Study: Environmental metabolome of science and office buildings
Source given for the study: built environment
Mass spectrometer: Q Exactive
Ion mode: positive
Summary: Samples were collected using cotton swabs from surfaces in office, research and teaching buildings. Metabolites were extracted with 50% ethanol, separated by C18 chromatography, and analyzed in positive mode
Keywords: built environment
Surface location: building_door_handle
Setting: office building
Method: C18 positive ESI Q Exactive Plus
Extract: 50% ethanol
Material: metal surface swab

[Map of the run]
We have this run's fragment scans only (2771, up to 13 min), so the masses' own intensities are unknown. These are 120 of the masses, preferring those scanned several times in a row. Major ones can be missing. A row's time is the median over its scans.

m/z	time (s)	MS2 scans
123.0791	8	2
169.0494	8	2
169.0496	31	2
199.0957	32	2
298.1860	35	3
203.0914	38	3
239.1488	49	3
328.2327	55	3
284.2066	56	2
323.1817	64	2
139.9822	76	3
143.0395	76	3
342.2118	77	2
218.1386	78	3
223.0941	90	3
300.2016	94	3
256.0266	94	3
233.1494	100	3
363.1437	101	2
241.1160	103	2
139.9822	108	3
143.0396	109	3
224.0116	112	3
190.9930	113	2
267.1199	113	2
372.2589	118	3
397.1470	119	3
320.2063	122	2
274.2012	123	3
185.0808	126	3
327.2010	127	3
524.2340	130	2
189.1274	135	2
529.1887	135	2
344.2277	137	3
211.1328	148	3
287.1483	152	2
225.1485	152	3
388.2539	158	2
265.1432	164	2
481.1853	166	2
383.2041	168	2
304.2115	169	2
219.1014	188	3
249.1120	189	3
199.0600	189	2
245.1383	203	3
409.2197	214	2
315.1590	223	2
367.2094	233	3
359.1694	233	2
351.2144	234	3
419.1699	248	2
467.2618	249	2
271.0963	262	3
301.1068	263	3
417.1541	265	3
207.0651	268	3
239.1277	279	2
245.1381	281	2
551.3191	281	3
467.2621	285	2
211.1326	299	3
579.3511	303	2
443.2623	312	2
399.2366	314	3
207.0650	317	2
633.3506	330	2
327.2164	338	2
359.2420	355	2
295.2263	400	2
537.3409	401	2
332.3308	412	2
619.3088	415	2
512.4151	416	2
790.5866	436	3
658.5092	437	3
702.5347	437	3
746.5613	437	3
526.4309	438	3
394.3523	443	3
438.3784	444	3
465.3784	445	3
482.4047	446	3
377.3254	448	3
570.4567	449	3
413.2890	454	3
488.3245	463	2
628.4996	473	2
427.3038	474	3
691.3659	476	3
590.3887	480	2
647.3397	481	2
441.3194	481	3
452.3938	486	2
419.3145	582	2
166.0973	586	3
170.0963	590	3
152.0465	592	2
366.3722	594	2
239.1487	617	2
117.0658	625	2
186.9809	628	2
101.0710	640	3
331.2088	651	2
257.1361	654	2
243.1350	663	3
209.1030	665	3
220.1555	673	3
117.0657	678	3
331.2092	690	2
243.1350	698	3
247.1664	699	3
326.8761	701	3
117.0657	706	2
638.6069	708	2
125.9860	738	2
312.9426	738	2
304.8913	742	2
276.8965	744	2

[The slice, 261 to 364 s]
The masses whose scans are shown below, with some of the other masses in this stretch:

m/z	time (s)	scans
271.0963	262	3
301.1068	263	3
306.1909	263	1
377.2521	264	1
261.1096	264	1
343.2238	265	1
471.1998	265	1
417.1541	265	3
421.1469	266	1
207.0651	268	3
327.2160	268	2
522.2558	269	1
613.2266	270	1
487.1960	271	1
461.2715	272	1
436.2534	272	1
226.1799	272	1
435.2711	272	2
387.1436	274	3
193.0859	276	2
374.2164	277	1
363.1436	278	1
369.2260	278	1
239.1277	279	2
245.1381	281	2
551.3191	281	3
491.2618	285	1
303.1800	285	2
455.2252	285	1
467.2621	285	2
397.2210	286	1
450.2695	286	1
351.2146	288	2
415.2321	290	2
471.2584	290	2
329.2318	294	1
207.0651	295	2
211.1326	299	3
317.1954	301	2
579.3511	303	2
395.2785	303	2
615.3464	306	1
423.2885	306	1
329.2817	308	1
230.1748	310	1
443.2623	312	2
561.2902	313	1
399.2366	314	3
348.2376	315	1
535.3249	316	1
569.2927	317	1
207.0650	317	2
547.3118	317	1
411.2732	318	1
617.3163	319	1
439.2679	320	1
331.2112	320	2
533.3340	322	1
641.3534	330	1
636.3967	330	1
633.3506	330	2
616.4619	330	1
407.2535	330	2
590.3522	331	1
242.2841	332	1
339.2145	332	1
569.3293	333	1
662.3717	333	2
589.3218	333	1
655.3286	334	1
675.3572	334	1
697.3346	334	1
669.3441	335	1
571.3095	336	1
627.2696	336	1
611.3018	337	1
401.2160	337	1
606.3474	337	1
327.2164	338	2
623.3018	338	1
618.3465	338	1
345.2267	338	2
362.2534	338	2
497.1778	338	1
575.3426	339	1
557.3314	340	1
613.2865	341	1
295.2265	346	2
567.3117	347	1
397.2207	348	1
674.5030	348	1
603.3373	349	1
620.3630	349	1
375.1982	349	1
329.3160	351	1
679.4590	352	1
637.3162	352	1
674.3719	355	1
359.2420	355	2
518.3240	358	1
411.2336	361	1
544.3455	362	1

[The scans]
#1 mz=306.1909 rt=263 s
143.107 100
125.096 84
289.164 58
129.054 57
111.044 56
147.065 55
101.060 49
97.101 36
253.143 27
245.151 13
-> Tentatively Mono(2-ethyl-5-carboxypentyl) adipate, CCC(CCCC(=O)O)COC(=O)CCCCC(=O)O or a related isomer (C14H24O6, [M+NH4]+). Estimated probability 0.51.
Chance of each structure for C14H24O6 [M+NH4]+:
  Mono(2-ethyl-5-carboxypentyl) adipate, CCC(CCCC(=O)O)COC(=O)CCCCC(=O)O: 0.11
  2-hydroxy-2-(4-hydroxyheptyl)-1,3-dioxonane-4,9-dione, CCCC(O)CCCC1(O)OC(=O)CCCCC(=O)O1: 0.04
  something else: 0.85
Peak assignments:
  289.164 C14H25O6+ loss of NH3
  253.143 C14H21O4+ loss of 2 H2O + NH3
  147.065 C6H11O4+
  143.107 C8H15O2+
  129.054 C6H9O3+
  125.096 C8H13O+
  111.044 C6H7O2+
  101.060 C5H9O2+
  97.101 C7H13+

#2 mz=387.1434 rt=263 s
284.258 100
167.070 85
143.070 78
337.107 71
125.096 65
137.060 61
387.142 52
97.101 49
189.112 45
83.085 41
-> Likely formula C21H22O7 ([M+H]+, ion C21H23O7+). Estimated probability 0.75.
Peak assignments:
  387.142 precursor
  337.107 C20H17O5+
  189.112 C9H17O4+
  167.070 C9H11O3+
  143.070 C7H11O3+
  137.060 C8H9O2+
  125.096 C8H13O+
  97.101 C7H13+
  83.085 C6H11+

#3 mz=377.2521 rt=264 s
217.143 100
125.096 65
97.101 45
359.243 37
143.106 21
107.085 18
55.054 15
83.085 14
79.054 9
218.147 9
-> Ion formula probably C19H37O7+.
Peak assignments:
  359.243 C19H35O6+ loss of H2O
  217.143 C11H21O4+
  143.106 C8H15O2+
  125.096 C8H13O+
  107.085 C8H11+
  97.101 C7H13+
  83.085 C6H11+
  79.054 C6H7+
  55.054 C4H7+

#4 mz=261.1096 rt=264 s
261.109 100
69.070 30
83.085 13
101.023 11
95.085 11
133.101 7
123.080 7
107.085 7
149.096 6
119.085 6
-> Likely formula C13H18O4 ([M+Na]+, ion C13H18NaO4+). A better scan would help confirm this. Estimated probability 0.75.
Peak assignments:
  261.109 precursor
  149.096 C10H13O+
  133.101 C10H13+
  123.080 C8H11O+
  119.085 C9H11+
  107.085 C8H11+
  101.023 C4H5O3+
  95.085 C7H11+
  83.085 C6H11+
  69.070 C5H9+

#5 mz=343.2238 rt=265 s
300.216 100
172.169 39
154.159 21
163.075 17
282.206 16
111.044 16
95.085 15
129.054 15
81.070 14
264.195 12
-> Ion formula probably C17H31N2O5+. Estimated probability 0.74.
Peak assignments:
  300.216 C16H30NO4+ loss of HNCO
  282.206 C16H28NO3+ loss of CH3NO2
  264.195 C16H26NO2+ loss of CH5NO3
  172.169 C10H22NO+
  163.075 C10H11O2+
  154.159 C10H20N+
  129.054 C6H9O3+
  111.044 C6H7O2+
  95.085 C7H11+
  81.070 C6H9+

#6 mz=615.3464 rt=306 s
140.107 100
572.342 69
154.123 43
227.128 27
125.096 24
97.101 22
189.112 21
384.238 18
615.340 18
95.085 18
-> Ion formula probably C30H51N2O11+. Estimated probability 0.59.
Peak assignments:
  572.342 C29H50NO10+ loss of HNCO
  384.238 C20H34NO6+
  227.128 C12H19O4+
  189.112 C9H17O4+
  154.123 C9H16NO+
  140.107 C8H14NO+
  125.096 C8H13O+
  97.101 C7H13+
  95.085 C7H11+

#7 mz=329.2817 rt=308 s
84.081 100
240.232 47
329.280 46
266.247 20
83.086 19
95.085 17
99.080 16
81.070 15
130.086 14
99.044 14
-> By mass alone: 130.086 C6H12NO2+, 99.080 C6H11O+, 99.044 C5H7O2+, 95.085 C7H11+, 84.081 C5H10N+, 83.086 C6H11+, 81.070 C6H9+. Commonly read as 84.081 (lysine or pipecolate immonium), though other structures fit.

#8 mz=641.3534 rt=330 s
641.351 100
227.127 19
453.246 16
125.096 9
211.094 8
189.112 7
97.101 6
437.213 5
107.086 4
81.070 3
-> By mass alone: 125.096 C8H13O+, 107.086 C8H11+, 97.101 C7H13+, 81.070 C6H9+.

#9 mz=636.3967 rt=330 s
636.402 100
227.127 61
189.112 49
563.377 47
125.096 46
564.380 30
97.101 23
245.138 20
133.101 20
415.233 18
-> By mass alone: 133.101 C10H13+, 125.096 C8H13O+, 97.101 C7H13+. Tentative formulas, best first: C31H58NO12+ 0.10.

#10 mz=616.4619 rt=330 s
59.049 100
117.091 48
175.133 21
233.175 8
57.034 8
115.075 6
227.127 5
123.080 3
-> [M+NH4]+ of C30H62O11, probably PPG (10), CC(O)COC(C)COC(C)COC(C)COC(C)COC(C)COC(C)COC(C)COC(C)COC(C)CO. Estimated probability 0.80. Class: Organooxygen compounds.
Chance of each structure for C30H62O11 [M+NH4]+:
  PPG (10), CC(O)COC(C)COC(C)COC(C)COC(C)COC(C)COC(C)COC(C)COC(C)COC(C)CO: 0.80
  CC(O)COC(C)COC(C)COC(C)COC(C)COCC(C)OCC(C)OCC(C)OCC(C)OCC(C)O: 0.06
  something else: 0.14
Peak assignments:
  233.175 C12H25O4+
  227.127 C12H19O4+
  175.133 C9H19O3+
  117.091 C6H13O2+
  115.075 C6H11O2+
  59.049 C3H7O+
  57.034 C3H5O+

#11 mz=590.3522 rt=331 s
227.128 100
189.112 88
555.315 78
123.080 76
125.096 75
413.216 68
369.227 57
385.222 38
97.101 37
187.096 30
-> Ion formula probably C29H52NO11+. Estimated probability 0.67.
Peak assignments:
  555.315 C29H47O10+ loss of H2O + NH3
  413.216 C21H33O8+
  385.222 C20H33O7+
  369.227 C20H33O6+
  227.128 C12H19O4+
  189.112 C9H17O4+
  187.096 C9H15O4+
  125.096 C8H13O+
  123.080 C8H11O+
  97.101 C7H13+

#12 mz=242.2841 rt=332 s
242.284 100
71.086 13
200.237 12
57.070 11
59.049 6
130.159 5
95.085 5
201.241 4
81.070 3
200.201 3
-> Ion formula C16H36N+; adduct and structure open.

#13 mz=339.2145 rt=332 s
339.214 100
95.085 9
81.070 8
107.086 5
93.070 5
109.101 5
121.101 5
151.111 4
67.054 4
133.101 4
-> Likely formula C17H32O5 ([M+Na]+, ion C17H32NaO5+). This ion alone may not settle the call. Estimated probability 0.87.
Peak assignments:
  339.214 precursor
  151.111 C10H15O+
  133.101 C10H13+
  121.101 C9H13+
  109.101 C8H13+
  107.086 C8H11+
  95.085 C7H11+
  93.070 C7H9+
  81.070 C6H9+
  67.054 C5H7+

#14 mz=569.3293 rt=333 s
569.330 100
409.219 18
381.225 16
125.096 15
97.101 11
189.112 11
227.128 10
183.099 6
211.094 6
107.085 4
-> Ion formula probably C28H50NaO10+.
Peak assignments:
  569.330 precursor
  409.219 C20H34NaO7+
  381.225 C19H34NaO6+
  227.128 C12H19O4+
  211.094 C9H16NaO4+
  189.112 C9H17O4+
  183.099 C8H16NaO3+
  125.096 C8H13O+
  107.085 C8H11+
  97.101 C7H13+

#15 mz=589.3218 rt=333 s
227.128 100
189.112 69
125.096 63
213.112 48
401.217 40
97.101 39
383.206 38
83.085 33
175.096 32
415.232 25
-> Ion formula probably C29H49O12+.
Peak assignments:
  415.232 C21H35O8+
  401.217 C20H33O8+
  383.206 C20H31O7+
  227.128 C12H19O4+
  213.112 C11H17O4+
  189.112 C9H17O4+
  175.096 C8H15O4+
  125.096 C8H13O+
  97.101 C7H13+
  83.085 C6H11+

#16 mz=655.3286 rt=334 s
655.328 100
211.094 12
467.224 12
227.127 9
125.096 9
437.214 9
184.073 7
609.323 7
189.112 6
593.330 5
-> Neutral losses: CH2O2 to 609.323. By mass alone: 125.096 C8H13O+.

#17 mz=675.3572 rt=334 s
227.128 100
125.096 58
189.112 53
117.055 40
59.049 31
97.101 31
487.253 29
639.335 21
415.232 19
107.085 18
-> Likely formula C33H54O14 ([M+H]+, ion C33H55O14+). A better scan would help confirm this. Estimated probability 0.74.
Peak assignments:
  639.335 C33H51O12+ loss of 2 H2O
  487.253 C24H39O10+
  415.232 C21H35O8+
  227.128 C12H19O4+
  189.112 C9H17O4+
  125.096 C8H13O+
  117.055 C5H9O3+
  107.085 C8H11+
  97.101 C7H13+
  59.049 C3H7O+

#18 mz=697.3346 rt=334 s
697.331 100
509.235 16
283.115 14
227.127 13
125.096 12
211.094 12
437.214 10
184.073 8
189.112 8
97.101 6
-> By mass alone: 125.096 C8H13O+, 97.101 C7H13+.

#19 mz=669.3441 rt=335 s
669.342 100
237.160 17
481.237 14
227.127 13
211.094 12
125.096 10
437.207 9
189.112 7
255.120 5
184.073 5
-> Likely formula C32H54O13 ([M+Na]+, ion C32H54NaO13+). This ion alone may not settle the call. Estimated probability 0.92.
Peak assignments:
  669.342 precursor
  255.120 C11H20NaO5+
  227.127 C12H19O4+
  211.094 C9H16NaO4+
  189.112 C9H17O4+
  125.096 C8H13O+

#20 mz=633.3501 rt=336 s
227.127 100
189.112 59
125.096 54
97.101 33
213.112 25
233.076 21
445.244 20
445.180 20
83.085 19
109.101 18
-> By mass alone: 125.096 C8H13O+, 109.101 C8H13+, 97.101 C7H13+, 83.085 C6H11+. Tentative formulas, best first: C30H54N2O10P+ 0.12; C35H50N2NaO7+ 0.08.

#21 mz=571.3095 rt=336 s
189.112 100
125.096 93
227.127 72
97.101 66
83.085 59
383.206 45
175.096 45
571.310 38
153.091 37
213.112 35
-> Likely formula C29H46O11 ([M+H]+, ion C29H47O11+). Estimated probability 0.76.
Peak assignments:
  571.310 precursor
  383.206 C20H31O7+
  227.127 C12H19O4+
  213.112 C11H17O4+
  189.112 C9H17O4+
  175.096 C8H15O4+
  153.091 C9H13O2+
  125.096 C8H13O+
  97.101 C7H13+
  83.085 C6H11+

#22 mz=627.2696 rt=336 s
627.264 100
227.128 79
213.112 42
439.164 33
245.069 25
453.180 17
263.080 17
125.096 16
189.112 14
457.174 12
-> By mass alone: 125.096 C8H13O+.

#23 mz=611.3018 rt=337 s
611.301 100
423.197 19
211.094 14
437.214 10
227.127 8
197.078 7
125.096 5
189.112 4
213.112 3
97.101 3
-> Ion formula probably C29H48NaO12+.
Peak assignments:
  611.301 precursor
  437.214 C21H34NaO8+
  423.197 C20H32NaO8+
  227.127 C12H19O4+
  213.112 C11H17O4+
  211.094 C9H16NaO4+
  197.078 C8H14NaO4+
  189.112 C9H17O4+
  125.096 C8H13O+
  97.101 C7H13+

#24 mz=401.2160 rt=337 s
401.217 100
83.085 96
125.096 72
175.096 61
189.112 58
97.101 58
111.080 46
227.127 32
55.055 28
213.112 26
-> Ion formula probably C20H33O8+. Estimated probability 0.70.
Peak assignments:
  401.217 precursor
  227.127 C12H19O4+
  213.112 C11H17O4+
  189.112 C9H17O4+
  175.096 C8H15O4+
  125.096 C8H13O+
  111.080 C7H11O+
  97.101 C7H13+
  83.085 C6H11+
  55.055 C4H7+

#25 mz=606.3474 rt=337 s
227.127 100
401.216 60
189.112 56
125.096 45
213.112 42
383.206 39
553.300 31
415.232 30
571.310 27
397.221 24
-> Ion formula probably C29H52NO12+.
Peak assignments:
  571.310 C29H47O11+ loss of H2O + NH3
  553.300 C29H45O10+ loss of 2 H2O + NH3
  415.232 C21H35O8+
  401.216 C20H33O8+
  397.221 C21H33O7+
  383.206 C20H31O7+
  227.127 C12H19O4+
  213.112 C11H17O4+
  189.112 C9H17O4+
  125.096 C8H13O+

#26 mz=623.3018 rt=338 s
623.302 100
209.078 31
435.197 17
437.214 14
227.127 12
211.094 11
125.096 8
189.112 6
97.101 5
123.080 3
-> Ion formula probably C30H48NaO12+. Estimated probability 0.58.
Peak assignments:
  623.302 precursor
  437.214 C21H34NaO8+
  227.127 C12H19O4+
  211.094 C9H16NaO4+
  209.078 C9H14NaO4+
  189.112 C9H17O4+
  125.096 C8H13O+
  123.080 C8H11O+
  97.101 C7H13+

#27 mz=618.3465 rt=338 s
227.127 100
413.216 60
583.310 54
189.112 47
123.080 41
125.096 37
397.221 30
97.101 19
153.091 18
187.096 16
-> Ion formula probably C30H52NO12+. This ion alone may not settle the call. Estimated probability 0.60.
Peak assignments:
  583.310 C30H47O11+ loss of H2O + NH3
  413.216 C21H33O8+
  397.221 C21H33O7+
  227.127 C12H19O4+
  189.112 C9H17O4+
  187.096 C9H15O4+
  153.091 C9H13O2+
  125.096 C8H13O+
  123.080 C8H11O+
  97.101 C7H13+

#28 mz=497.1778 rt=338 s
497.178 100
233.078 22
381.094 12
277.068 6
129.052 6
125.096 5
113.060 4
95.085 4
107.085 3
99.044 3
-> Ion formula probably C25H30NaO9+. A better scan would help confirm this. Estimated probability 0.81.
Peak assignments:
  497.178 precursor
  381.094 C19H18NaO7+
  277.068 C12H14NaO6+
  233.078 C11H14NaO4+
  129.052 C4H10NaO3+
  125.096 C8H13O+
  113.060 C6H9O2+
  107.085 C8H11+
  99.044 C5H7O2+
  95.085 C7H11+

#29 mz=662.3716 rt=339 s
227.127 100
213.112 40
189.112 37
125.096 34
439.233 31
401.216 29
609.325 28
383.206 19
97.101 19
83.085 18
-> Ion formula probably C32H56NO13+. Estimated probability 0.78.
Peak assignments:
  609.325 C32H49O11+ loss of 2 H2O + NH3
  439.233 C23H35O8+
  401.216 C20H33O8+
  383.206 C20H31O7+
  227.127 C12H19O4+
  213.112 C11H17O4+
  189.112 C9H17O4+
  125.096 C8H13O+
  97.101 C7H13+
  83.085 C6H11+

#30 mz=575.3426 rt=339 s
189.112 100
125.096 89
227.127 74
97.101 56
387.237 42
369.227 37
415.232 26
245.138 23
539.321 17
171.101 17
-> Ion formula probably C29H51O11+.
Peak assignments:
  539.321 C29H47O9+ loss of 2 H2O
  415.232 C21H35O8+
  387.237 C20H35O7+
  369.227 C20H33O6+
  245.138 C12H21O5+
  227.127 C12H19O4+
  189.112 C9H17O4+
  171.101 C9H15O3+
  125.096 C8H13O+
  97.101 C7H13+

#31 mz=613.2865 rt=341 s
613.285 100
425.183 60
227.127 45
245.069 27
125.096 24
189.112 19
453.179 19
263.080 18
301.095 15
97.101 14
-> By mass alone: 125.096 C8H13O+, 97.101 C7H13+.

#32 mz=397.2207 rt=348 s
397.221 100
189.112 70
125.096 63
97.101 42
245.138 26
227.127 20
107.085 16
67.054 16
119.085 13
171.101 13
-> Ion formula C21H33O7+; adduct and structure open. May be an in-source fragment. Estimated probability 0.93.
Peak assignments:
  397.221 precursor
  245.138 C12H21O5+
  227.127 C12H19O4+
  189.112 C9H17O4+
  171.101 C9H15O3+
  125.096 C8H13O+
  119.085 C9H11+
  107.085 C8H11+
  97.101 C7H13+
  67.054 C5H7+

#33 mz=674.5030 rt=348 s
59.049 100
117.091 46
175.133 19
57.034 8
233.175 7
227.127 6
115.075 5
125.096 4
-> Best structure, with high confidence: PPG (11), CC(O)COC(C)COC(C)COC(C)COC(C)COC(C)COC(C)COC(C)COC(C)COC(C)COC(C)CO (C33H68O12, [M+NH4]+). Estimated probability 0.93. Class: Organooxygen compounds.
Chance of each structure for C33H68O12 [M+NH4]+:
  PPG (11), CC(O)COC(C)COC(C)COC(C)COC(C)COC(C)COC(C)COC(C)COC(C)COC(C)COC(C)CO: 0.93
  something else: 0.07
Peak assignments:
  233.175 C12H25O4+
  227.127 C12H19O4+
  175.133 C9H19O3+
  117.091 C6H13O2+
  115.075 C6H11O2+
  59.049 C3H7O+
  57.034 C3H5O+

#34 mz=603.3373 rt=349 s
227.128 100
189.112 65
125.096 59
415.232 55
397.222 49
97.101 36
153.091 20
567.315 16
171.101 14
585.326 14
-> Ion formula C30H51O12+; adduct and structure open. Estimated probability 0.97.
Peak assignments:
  585.326 C30H49O11+ loss of H2O
  567.315 C30H47O10+ loss of 2 H2O
  415.232 C21H35O8+
  397.222 C21H33O7+
  227.128 C12H19O4+
  189.112 C9H17O4+
  171.101 C9H15O3+
  153.091 C9H13O2+
  125.096 C8H13O+
  97.101 C7H13+

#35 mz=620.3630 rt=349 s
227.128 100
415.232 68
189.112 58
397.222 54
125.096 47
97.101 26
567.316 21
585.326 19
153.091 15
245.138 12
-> Ion formula probably C30H54NO12+.
Peak assignments:
  585.326 C30H49O11+ loss of H2O + NH3
  567.316 C30H47O10+ loss of 2 H2O + NH3
  415.232 C21H35O8+
  397.222 C21H33O7+
  245.138 C12H21O5+
  227.128 C12H19O4+
  189.112 C9H17O4+
  153.091 C9H13O2+
  125.096 C8H13O+
  97.101 C7H13+

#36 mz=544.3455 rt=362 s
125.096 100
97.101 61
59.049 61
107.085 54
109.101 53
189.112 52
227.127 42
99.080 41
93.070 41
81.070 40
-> Likely formula C28H46O9 ([M+NH4]+, ion C28H50NO9+). Estimated probability 0.79.
Peak assignments:
  227.127 C12H19O4+
  189.112 C9H17O4+
  125.096 C8H13O+
  109.101 C8H13+
  107.085 C8H11+
  99.080 C6H11O+
  97.101 C7H13+
  93.070 C7H9+
  81.070 C6H9+
  59.049 C3H7O+

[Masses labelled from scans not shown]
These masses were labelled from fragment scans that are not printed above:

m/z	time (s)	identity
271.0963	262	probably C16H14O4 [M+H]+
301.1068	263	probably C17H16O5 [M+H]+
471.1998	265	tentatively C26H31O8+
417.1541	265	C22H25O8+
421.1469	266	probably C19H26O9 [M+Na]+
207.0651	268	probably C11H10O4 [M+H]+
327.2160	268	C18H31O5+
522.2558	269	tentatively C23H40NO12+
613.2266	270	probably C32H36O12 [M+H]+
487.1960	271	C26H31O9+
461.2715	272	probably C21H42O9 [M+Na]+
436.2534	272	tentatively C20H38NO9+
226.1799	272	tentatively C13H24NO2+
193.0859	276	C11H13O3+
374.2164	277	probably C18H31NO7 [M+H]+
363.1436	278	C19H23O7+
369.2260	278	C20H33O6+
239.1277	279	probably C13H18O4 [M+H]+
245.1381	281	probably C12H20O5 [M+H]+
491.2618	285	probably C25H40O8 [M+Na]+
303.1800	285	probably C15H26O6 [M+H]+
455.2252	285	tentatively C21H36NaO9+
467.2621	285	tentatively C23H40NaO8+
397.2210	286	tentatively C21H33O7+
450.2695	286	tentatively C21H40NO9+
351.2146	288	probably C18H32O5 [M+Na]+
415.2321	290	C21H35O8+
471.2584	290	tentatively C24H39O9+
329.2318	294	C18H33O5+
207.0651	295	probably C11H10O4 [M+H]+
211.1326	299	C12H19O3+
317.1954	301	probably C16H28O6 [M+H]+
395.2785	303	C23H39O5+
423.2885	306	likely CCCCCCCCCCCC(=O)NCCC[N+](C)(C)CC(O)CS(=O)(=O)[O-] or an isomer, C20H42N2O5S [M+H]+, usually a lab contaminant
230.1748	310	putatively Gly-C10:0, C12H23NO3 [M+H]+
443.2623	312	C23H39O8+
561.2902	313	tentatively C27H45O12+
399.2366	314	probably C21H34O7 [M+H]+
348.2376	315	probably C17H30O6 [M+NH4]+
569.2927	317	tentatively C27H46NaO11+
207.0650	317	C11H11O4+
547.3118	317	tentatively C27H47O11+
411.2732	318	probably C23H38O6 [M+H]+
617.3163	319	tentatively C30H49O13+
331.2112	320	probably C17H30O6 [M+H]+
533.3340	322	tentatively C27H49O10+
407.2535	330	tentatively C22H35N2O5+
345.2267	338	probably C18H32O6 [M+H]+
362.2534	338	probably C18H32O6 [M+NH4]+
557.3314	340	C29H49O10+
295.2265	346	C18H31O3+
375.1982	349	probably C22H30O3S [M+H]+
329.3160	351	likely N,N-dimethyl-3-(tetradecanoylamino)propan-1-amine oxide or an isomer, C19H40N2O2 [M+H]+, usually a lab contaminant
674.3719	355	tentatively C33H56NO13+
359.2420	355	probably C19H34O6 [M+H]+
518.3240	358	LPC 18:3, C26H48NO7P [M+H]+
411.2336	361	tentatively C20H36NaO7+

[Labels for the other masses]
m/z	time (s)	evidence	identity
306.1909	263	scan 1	tentatively Mono(2-ethyl-5-carboxypentyl) adipate or an isomer, C14H24O6 [M+NH4]+, usually a lab contaminant
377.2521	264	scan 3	tentatively C19H37O7+
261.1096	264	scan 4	probably C13H18O4 [M+Na]+
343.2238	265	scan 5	tentatively C17H31N2O5+
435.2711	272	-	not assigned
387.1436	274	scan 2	probably C21H22O7 [M+H]+
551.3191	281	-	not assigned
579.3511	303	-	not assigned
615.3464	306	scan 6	tentatively C30H51N2O11+
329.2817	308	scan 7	not assigned
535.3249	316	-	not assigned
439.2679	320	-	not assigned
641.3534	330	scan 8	not assigned
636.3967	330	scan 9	not assigned
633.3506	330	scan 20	not assigned
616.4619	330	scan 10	likely PPG (10), C30H62O11 [M+NH4]+, usually a lab contaminant
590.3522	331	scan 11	tentatively C29H52NO11+
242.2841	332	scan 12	probably C16H36N+
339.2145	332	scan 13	probably C17H32O5 [M+Na]+
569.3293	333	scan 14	tentatively C28H50NaO10+
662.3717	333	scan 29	tentatively C32H56NO13+
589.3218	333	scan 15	tentatively C29H49O12+
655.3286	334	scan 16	not assigned
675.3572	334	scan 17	probably C33H54O14 [M+H]+
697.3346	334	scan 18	not assigned
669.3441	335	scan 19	probably C32H54O13 [M+Na]+
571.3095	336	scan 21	probably C29H46O11 [M+H]+
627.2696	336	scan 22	not assigned
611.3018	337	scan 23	tentatively C29H48NaO12+
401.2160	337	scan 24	tentatively C20H33O8+
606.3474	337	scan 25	tentatively C29H52NO12+
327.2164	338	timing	probably [M+H-H2O]+ of the molecule that gives 345.2267 (C18H32O6)
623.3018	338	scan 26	tentatively C30H48NaO12+
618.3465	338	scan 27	tentatively C30H52NO12+
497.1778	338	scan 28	tentatively C25H30NaO9+
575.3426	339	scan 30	tentatively C29H51O11+
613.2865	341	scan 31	not assigned
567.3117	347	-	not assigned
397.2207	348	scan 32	probably C21H33O7+
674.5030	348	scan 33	PPG (11), C33H68O12 [M+NH4]+, usually a lab contaminant
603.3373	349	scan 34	C30H51O12+
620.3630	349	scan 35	tentatively C30H54NO12+
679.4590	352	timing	probably [M+Na]+ of the molecule that gives 674.5030 (PPG (11)), usually a lab contaminant
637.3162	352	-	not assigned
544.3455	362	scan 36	probably C28H46O9 [M+NH4]+

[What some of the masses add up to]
- At 338 s, 2 masses probably come from one molecule, C18H32O6: 345.2267 [M+H]+ and 327.2164 [M+H-H2O]+.
- At 348 s, 2 masses probably come from one molecule, PPG (11) (C33H68O12), usually a lab contaminant: 674.5030 [M+NH4]+ and 679.4590 [M+Na]+.